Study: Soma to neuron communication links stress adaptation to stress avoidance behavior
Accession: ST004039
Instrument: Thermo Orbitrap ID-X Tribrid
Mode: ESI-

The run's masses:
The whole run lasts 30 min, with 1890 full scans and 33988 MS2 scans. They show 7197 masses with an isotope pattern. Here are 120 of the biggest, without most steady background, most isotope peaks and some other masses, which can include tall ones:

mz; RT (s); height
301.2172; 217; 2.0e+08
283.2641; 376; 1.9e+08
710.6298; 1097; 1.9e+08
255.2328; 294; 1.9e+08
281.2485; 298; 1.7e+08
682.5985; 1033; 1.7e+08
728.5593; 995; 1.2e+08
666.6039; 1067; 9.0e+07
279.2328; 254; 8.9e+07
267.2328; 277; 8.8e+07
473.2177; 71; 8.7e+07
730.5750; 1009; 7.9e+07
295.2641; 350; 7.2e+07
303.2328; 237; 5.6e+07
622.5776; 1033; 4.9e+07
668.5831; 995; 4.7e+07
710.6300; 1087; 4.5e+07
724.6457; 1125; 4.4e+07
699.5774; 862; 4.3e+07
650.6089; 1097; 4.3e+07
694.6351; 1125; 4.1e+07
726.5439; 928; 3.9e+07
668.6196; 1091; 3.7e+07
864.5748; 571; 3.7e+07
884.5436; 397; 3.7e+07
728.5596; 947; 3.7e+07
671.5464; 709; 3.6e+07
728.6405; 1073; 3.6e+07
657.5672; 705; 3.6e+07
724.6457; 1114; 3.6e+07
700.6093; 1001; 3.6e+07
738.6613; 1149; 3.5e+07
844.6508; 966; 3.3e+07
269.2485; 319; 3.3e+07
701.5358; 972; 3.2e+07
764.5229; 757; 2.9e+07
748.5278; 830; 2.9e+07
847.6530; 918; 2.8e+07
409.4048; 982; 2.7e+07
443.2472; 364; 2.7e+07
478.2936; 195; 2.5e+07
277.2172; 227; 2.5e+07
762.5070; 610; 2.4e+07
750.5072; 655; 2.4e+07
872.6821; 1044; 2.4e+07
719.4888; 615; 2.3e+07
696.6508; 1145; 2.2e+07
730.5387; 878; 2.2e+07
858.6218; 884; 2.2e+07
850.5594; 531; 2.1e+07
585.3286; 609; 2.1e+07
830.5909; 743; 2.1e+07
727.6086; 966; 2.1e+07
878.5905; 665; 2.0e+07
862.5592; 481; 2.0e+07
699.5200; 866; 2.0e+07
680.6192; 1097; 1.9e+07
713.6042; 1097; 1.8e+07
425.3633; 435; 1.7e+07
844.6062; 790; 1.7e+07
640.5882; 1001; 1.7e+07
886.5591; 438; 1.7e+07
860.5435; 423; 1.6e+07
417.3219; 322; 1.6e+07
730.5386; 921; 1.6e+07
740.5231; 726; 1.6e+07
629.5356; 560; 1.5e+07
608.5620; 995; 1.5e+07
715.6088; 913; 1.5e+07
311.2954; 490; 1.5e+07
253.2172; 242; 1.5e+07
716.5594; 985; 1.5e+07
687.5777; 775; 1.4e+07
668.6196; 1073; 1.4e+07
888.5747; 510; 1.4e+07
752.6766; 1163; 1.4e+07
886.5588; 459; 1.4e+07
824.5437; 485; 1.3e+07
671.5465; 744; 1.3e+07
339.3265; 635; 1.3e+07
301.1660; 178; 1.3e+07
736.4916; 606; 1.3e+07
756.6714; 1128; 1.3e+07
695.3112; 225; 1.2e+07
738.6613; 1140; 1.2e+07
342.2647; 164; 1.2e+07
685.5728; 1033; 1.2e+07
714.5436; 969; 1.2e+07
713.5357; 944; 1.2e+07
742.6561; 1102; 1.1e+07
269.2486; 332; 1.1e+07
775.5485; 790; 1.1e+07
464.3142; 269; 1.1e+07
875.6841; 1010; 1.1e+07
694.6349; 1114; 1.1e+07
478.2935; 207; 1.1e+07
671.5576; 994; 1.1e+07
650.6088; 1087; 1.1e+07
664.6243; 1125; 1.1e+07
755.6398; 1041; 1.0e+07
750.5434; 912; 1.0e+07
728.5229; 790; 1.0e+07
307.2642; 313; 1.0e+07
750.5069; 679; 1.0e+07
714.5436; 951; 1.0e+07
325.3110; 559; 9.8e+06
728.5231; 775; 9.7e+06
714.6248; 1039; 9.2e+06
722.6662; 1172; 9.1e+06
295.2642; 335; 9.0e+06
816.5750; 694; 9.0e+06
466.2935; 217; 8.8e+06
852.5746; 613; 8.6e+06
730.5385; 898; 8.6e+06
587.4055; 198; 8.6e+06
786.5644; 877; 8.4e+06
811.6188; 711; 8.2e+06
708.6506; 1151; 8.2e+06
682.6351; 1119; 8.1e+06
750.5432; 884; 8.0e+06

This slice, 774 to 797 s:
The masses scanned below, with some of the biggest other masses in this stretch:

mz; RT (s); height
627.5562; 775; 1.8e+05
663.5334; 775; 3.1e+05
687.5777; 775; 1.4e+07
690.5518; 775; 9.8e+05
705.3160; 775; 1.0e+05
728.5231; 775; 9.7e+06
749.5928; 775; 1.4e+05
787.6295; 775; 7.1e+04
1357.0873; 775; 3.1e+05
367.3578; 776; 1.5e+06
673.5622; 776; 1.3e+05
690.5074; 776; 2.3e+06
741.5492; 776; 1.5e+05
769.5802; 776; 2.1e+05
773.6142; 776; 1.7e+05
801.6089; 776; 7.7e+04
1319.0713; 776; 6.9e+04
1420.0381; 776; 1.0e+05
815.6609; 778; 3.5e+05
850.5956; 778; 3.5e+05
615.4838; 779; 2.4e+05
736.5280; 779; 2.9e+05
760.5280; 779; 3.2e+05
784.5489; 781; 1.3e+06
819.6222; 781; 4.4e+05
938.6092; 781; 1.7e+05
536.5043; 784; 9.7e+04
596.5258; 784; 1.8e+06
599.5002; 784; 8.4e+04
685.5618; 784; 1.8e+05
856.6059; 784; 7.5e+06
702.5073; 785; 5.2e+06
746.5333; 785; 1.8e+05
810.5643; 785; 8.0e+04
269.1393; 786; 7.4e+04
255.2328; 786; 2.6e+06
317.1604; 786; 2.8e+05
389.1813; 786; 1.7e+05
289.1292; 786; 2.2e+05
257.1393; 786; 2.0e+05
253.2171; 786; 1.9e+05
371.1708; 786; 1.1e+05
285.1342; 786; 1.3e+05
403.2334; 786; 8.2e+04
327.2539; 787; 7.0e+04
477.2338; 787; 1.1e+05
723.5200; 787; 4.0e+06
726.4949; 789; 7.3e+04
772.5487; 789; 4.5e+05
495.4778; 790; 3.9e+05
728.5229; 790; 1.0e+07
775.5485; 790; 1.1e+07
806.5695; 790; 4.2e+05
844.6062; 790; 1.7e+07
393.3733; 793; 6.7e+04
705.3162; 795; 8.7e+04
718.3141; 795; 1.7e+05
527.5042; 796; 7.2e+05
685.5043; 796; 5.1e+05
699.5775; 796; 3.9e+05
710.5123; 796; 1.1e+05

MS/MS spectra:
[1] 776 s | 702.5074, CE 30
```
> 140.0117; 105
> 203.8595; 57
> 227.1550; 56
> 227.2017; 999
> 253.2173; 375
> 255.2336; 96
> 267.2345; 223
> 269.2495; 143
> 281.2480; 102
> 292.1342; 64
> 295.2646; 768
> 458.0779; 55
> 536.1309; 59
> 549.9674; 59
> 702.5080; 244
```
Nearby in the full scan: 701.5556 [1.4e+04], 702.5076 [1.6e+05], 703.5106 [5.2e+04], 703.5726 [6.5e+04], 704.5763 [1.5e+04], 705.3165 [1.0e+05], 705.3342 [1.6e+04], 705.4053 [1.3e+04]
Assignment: phosphatidylethanolamine; PE 14:0_19:1; C38H74NO8P; [M-H]-.
Peaks:
  702.5080: C38H73NO8P- precursor
  295.2646: C19H35O2-
  292.1342: C19H18NO2-
  281.2480: C18H33O2-
  255.2336: C16H31O2-
  253.2173: C16H29O2-
  227.2017: C14H27O2-
  140.0117: C2H7NO4P-

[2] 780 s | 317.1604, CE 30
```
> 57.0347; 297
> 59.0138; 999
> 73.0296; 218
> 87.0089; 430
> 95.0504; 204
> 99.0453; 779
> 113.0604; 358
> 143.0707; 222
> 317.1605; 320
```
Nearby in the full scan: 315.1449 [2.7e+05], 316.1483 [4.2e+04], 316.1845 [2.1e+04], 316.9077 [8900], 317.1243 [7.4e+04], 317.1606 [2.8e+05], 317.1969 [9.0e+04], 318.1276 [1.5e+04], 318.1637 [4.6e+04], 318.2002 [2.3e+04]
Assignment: Ion formula C15H25O7-; adduct and structure open.
Peaks:
  317.1605: C15H25O7- precursor
  143.0707: C7H11O3-
  113.0604: C6H9O2-
  99.0453: C5H7O2-
  95.0504: C6H7O-
  87.0089: C3H3O3-
  73.0296: C3H5O2-
  59.0138: C2H3O2-
  57.0347: C3H5O-

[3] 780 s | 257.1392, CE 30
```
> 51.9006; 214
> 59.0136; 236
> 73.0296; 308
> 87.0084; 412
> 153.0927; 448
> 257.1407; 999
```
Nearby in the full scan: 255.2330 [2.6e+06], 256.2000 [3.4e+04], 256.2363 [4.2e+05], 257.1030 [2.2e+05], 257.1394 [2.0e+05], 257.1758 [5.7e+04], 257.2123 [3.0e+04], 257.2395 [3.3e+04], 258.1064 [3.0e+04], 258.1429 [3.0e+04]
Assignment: Ion formula C13H21O5-; adduct and structure open.
Peaks:
  257.1407: C13H21O5- precursor
  153.0927: C9H13O2-
  87.0084: C3H3O3-
  73.0296: C3H5O2-
  59.0136: C2H3O2-

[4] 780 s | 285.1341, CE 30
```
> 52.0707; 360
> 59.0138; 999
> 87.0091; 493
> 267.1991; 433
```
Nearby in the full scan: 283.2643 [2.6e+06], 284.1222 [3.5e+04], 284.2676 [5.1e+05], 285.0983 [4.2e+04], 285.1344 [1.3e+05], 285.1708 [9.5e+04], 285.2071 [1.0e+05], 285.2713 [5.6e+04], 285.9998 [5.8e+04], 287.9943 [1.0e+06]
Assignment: Best ion formula, uncertain: C14H21O6-. The spectrum may be mixed.
Peaks:
  87.0091: C3H3O3-
  59.0138: C2H3O2-

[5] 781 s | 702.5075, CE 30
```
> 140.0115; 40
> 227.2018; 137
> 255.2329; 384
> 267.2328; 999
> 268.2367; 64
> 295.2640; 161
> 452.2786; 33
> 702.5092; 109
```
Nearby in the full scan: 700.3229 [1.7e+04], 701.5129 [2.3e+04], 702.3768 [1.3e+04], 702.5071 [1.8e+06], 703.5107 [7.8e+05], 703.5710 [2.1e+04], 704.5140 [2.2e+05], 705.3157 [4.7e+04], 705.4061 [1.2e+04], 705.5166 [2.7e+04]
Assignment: Fragments are those of a phosphatidylethanolamine. Mass fits PE 33:1, C38H74NO8P, as [M-H]-.
Peaks:
  702.5092: C38H73NO8P- precursor
  295.2640: C19H35O2-
  267.2328: C17H31O2-
  255.2329: C16H31O2-
  227.2018: C14H27O2-

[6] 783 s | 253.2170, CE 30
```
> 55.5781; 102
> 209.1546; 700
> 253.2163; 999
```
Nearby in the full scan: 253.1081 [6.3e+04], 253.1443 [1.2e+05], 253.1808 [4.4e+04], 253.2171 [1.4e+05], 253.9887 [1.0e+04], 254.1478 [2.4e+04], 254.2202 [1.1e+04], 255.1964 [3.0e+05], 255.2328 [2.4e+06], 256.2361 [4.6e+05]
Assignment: Ion formula C16H29O2-; adduct and structure open. A better scan would help confirm this. The spectrum may be mixed.
Peaks:
  253.2163: C16H29O2- precursor
  209.1546: C13H21O2- (C3H8 lost)

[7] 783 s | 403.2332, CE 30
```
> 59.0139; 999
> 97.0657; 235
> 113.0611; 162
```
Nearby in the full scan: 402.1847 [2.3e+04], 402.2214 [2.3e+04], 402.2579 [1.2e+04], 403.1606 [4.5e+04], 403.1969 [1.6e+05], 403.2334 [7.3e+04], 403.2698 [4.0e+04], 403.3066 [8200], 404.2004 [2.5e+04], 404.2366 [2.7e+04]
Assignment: Ion formula C20H35O8-; adduct and structure open. The spectrum may be mixed.
Peaks:
  113.0611: C6H9O2-
  97.0657: C6H9O-
  59.0139: C2H3O2-

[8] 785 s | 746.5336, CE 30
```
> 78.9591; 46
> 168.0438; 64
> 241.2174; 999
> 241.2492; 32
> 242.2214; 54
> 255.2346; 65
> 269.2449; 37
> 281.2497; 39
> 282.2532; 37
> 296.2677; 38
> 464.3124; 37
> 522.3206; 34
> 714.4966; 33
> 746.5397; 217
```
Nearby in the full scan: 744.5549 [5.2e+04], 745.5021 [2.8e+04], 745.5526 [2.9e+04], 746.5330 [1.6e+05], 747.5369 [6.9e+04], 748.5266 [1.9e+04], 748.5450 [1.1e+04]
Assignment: Best ion formula, uncertain: C40H77NO9P-. Another ion of the same compound would help confirm this.
Peaks:
  746.5397: C40H77NO9P- precursor
  241.2174: C15H29O2-
  168.0438: C4H11NO4P-
  78.9591: O3P-

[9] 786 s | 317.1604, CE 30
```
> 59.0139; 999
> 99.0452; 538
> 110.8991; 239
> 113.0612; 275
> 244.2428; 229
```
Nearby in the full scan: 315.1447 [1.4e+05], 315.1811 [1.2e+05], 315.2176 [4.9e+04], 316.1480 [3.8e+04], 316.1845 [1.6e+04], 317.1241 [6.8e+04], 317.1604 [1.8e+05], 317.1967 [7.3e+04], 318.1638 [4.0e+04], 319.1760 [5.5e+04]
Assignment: Ion formula C15H25O7-; adduct and structure open. A better scan would help confirm this.
Peaks:
  113.0612: C6H9O2-
  99.0452: C5H7O2-
  59.0139: C2H3O2-

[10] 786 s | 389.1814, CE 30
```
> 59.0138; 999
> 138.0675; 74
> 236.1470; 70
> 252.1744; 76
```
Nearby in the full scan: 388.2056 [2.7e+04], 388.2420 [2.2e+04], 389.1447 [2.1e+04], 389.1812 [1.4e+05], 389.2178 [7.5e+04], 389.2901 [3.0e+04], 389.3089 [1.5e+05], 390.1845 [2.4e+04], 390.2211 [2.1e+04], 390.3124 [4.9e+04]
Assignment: Best ion formula, uncertain: C18H29O9-. The spectrum may be mixed.
Peaks:
  59.0138: C2H3O2-

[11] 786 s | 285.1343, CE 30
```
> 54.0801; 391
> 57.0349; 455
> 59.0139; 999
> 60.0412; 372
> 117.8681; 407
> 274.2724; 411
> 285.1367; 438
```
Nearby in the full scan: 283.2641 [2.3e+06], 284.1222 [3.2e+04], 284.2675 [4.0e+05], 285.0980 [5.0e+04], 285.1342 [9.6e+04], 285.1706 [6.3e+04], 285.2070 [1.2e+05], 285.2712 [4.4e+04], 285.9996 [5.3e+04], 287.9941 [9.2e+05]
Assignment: Best ion formula, uncertain: C14H21O6-. A better scan would help confirm this. The spectrum may be mixed.

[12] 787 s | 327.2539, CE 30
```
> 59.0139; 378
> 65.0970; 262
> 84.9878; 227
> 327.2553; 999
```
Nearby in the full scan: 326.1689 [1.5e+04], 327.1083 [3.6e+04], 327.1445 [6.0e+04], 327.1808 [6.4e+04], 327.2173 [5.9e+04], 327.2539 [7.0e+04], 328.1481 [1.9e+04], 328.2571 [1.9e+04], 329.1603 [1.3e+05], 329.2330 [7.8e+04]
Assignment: Best ion formula, uncertain: C19H35O4-. The spectrum may be mixed.

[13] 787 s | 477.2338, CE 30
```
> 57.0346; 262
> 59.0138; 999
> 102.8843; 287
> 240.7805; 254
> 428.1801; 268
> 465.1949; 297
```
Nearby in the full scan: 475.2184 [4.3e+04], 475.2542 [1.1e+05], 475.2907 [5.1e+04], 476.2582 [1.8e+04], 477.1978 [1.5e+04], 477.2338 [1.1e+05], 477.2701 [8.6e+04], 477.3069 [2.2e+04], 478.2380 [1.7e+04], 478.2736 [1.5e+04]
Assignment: Ion formula C22H37O11-; adduct and structure open. A better scan would help confirm this. The spectrum may be mixed.
Peaks:
  59.0138: C2H3O2-
  57.0346: C3H5O-

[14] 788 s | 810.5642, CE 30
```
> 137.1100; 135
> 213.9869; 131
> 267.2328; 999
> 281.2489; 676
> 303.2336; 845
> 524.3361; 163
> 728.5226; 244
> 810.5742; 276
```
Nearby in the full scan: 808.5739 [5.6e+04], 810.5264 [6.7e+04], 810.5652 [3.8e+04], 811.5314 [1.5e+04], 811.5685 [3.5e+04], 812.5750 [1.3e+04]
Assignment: Best ion formula, uncertain: C45H81NO9P-. The spectrum may be mixed.
Peaks:
  810.5742: C45H81NO9P- precursor
  728.5226: C40H75NO8P- (C5H6O lost)
  524.3361: C25H51NO8P-
  303.2336: C20H31O2-
  281.2489: C18H33O2-
  267.2328: C17H31O2-

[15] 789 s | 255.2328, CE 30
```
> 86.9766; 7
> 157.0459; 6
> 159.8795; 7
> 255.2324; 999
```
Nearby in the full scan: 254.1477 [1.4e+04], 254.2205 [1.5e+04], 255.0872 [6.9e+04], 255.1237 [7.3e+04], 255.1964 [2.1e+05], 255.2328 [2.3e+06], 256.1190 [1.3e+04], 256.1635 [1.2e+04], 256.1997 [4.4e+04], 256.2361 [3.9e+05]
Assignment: Best ion formula, uncertain: C16H31O2-. Possibly formed in the source.

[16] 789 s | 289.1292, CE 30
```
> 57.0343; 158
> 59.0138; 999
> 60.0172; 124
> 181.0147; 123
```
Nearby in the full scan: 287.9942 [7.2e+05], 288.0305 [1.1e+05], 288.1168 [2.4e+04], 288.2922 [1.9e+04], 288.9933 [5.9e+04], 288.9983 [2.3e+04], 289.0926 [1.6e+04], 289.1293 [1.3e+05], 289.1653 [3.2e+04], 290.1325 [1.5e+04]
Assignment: Ion formula C13H21O7-; adduct and structure open. A better scan would help confirm this. The spectrum may be mixed.
Peaks:
  59.0138: C2H3O2-
  57.0343: C3H5O-

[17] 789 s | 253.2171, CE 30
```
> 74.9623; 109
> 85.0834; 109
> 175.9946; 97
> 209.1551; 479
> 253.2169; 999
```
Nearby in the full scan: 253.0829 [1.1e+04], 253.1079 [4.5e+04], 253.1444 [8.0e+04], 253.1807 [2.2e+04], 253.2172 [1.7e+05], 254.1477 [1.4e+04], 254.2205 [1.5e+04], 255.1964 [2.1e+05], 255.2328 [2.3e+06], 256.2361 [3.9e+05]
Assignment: Ion formula C16H29O2-; adduct and structure open. Possibly formed in the source.
Peaks:
  253.2169: C16H29O2- precursor
  209.1551: C13H21O2- (C3H8 lost)

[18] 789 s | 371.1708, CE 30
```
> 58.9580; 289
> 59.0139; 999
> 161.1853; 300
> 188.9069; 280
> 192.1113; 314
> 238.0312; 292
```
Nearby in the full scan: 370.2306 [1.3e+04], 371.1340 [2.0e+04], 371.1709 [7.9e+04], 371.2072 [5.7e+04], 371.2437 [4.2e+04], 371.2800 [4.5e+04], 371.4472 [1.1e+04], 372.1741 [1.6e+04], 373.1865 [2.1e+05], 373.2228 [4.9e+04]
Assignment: Ion formula C18H27O8-; adduct and structure open. A better scan would help confirm this. Much of the strong signal is not assigned to this ion. The spectrum may be mixed.

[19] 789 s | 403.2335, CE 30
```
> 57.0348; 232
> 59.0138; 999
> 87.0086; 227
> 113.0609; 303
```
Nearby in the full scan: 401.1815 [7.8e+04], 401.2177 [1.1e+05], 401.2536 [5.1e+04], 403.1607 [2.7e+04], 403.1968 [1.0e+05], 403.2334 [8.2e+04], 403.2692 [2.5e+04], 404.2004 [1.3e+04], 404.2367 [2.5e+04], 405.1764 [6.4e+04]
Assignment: Ion formula C20H35O8-; adduct and structure open.
Peaks:
  113.0609: C6H9O2-
  87.0086: C3H3O3-
  59.0138: C2H3O2-
  57.0348: C3H5O-

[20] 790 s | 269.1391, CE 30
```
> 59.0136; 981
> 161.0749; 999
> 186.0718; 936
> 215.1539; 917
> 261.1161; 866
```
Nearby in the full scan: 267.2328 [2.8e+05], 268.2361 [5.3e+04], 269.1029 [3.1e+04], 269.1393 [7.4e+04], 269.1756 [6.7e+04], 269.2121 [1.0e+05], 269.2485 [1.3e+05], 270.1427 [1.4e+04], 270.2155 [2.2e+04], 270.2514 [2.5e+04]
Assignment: Best ion formula, uncertain: C14H21O5-. A better scan would help confirm this. The spectrum may be mixed.

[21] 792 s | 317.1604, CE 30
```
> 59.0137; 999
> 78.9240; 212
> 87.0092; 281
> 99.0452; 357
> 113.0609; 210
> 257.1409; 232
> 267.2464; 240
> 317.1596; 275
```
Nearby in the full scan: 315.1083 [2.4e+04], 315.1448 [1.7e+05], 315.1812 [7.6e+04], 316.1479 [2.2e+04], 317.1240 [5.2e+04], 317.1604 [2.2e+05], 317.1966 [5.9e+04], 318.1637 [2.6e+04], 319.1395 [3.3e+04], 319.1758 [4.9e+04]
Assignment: Ion formula C15H25O7-; adduct and structure open.
Peaks:
  317.1596: C15H25O7- precursor
  113.0609: C6H9O2-
  99.0452: C5H7O2-
  87.0092: C3H3O3-
  59.0137: C2H3O2-

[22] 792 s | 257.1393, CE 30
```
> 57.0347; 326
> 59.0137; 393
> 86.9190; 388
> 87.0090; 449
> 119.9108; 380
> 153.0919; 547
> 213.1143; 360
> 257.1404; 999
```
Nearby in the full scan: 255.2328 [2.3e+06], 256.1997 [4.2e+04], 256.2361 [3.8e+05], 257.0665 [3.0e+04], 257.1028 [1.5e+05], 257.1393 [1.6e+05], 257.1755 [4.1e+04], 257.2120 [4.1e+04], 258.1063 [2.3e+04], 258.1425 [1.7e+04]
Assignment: Ion formula C13H21O5-; adduct and structure open.
Peaks:
  257.1404: C13H21O5- precursor
  153.0919: C9H13O2-
  87.0090: C3H3O3-
  59.0137: C2H3O2-
  57.0347: C3H5O-

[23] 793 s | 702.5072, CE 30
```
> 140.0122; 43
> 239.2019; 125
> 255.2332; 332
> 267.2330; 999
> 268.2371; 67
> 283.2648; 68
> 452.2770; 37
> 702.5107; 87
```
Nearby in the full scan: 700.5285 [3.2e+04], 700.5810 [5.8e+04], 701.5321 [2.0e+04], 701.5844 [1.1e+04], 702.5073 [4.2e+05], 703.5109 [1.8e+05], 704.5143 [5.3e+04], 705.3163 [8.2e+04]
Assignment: Fragments are those of a phosphatidylethanolamine. Mass fits PE 16:0_17:1, C38H74NO8P, as [M-H]-.
Peaks:
  702.5107: C38H73NO8P- precursor
  283.2648: C18H35O2-
  267.2330: C17H31O2-
  255.2332: C16H31O2-
  239.2019: C15H27O2-
  140.0122: C2H7NO4P-

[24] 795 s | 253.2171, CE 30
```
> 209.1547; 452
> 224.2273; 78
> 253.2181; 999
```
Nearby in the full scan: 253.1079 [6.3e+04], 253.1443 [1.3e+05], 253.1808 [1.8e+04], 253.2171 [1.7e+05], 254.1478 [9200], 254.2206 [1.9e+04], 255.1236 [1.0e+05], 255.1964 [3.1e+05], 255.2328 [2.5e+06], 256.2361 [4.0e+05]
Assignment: Ion C16H29O2-, likely [M-H]- of C16H30O2; structure open. A better scan would help confirm this. The spectrum may be mixed.
Peaks:
  253.2181: C16H29O2- precursor
  209.1547: C13H21O2- (C3H8 lost)

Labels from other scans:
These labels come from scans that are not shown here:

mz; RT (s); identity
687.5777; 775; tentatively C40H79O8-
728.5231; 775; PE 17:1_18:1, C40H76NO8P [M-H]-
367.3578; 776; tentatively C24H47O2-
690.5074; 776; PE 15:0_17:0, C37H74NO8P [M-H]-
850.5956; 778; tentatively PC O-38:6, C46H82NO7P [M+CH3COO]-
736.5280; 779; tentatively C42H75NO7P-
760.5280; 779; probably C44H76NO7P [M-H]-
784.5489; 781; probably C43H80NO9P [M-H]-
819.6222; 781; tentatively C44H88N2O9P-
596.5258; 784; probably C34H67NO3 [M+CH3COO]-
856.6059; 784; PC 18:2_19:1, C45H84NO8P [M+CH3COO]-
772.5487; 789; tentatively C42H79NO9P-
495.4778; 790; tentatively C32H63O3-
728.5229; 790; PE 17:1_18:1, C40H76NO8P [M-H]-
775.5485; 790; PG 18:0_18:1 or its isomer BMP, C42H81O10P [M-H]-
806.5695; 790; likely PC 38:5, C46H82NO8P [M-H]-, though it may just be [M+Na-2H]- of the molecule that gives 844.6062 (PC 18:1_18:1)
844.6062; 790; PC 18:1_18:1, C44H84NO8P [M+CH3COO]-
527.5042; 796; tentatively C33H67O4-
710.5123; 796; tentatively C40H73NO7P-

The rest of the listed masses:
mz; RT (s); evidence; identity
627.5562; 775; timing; probably [M-H]- of the molecule that gives 687.5777 (tentatively C38H76O6)
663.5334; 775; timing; probably [M+Cl]- of the molecule that gives 687.5777 (tentatively C38H76O6)
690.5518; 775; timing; probably [M+NO3]- of the molecule that gives 687.5777 (tentatively C38H76O6)
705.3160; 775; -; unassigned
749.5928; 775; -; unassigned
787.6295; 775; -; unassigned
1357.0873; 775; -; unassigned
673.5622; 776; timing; probably [M+HCOO]- of the molecule that gives 687.5777 (tentatively C38H76O6)
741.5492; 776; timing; probably [M+CF3COO]- of the molecule that gives 687.5777 (tentatively C38H76O6)
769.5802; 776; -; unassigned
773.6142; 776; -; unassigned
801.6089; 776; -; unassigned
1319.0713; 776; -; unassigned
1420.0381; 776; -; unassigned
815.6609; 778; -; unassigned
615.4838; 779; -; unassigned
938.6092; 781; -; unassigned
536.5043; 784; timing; probably [M-H]- of the molecule that gives 596.5258 (C34H67NO3)
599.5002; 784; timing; probably [M+NO3]- of the molecule that gives 596.5258 (C34H67NO3)
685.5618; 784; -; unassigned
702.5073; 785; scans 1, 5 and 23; PE 14:0_19:1, C38H74NO8P [M-H]-
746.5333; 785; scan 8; tentatively C40H77NO9P-
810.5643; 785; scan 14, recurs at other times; tentatively C45H81NO9P- (the spectrum may be mixed) (perhaps background, or a peak's tail)
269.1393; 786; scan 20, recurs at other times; tentatively C14H21O5- (the spectrum may be mixed) (perhaps background, or a peak's tail)
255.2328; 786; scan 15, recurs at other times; tentatively C16H31O2- (perhaps background, or a peak's tail)
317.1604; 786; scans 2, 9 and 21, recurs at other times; C15H25O7- (perhaps background, or a peak's tail)
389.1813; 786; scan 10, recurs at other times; tentatively C18H29O9- (the spectrum may be mixed) (perhaps background, or a peak's tail)
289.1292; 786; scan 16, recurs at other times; probably C13H21O7- (the spectrum may be mixed) (perhaps background, or a peak's tail)
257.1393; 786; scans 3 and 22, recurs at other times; C13H21O5- (perhaps background, or a peak's tail)
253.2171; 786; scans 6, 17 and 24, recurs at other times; probably C16H30O2 [M-H]- (the spectrum may be mixed) (perhaps background, or a peak's tail)
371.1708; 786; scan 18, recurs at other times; probably C18H27O8- (the spectrum may be mixed) (perhaps background, or a peak's tail)
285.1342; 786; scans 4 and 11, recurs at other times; tentatively C14H21O6- (the spectrum may be mixed) (perhaps background, or a peak's tail)
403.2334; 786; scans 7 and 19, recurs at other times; C20H35O8- (the spectrum may be mixed) (perhaps background, or a peak's tail)
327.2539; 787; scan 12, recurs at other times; tentatively C19H35O4- (the spectrum may be mixed) (perhaps background, or a peak's tail)
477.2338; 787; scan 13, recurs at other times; probably C22H37O11- (the spectrum may be mixed) (perhaps background, or a peak's tail)
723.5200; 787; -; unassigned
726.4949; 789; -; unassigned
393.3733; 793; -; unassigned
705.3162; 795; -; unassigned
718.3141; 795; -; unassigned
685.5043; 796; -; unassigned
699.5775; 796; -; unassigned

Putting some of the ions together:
- At 775 s, 6 masses probably come from one molecule, C38H76O6: 687.5777 [M+CH3COO]-, 627.5562 [M-H]-, 673.5622 [M+HCOO]-, 663.5334 [M+Cl]-, 690.5518 [M+NO3]- and 741.5492 [M+CF3COO]-.
- At 784 s, 3 masses probably come from one molecule, C34H67NO3: 596.5258 [M+CH3COO]-, 536.5043 [M-H]- and 599.5002 [M+NO3]-.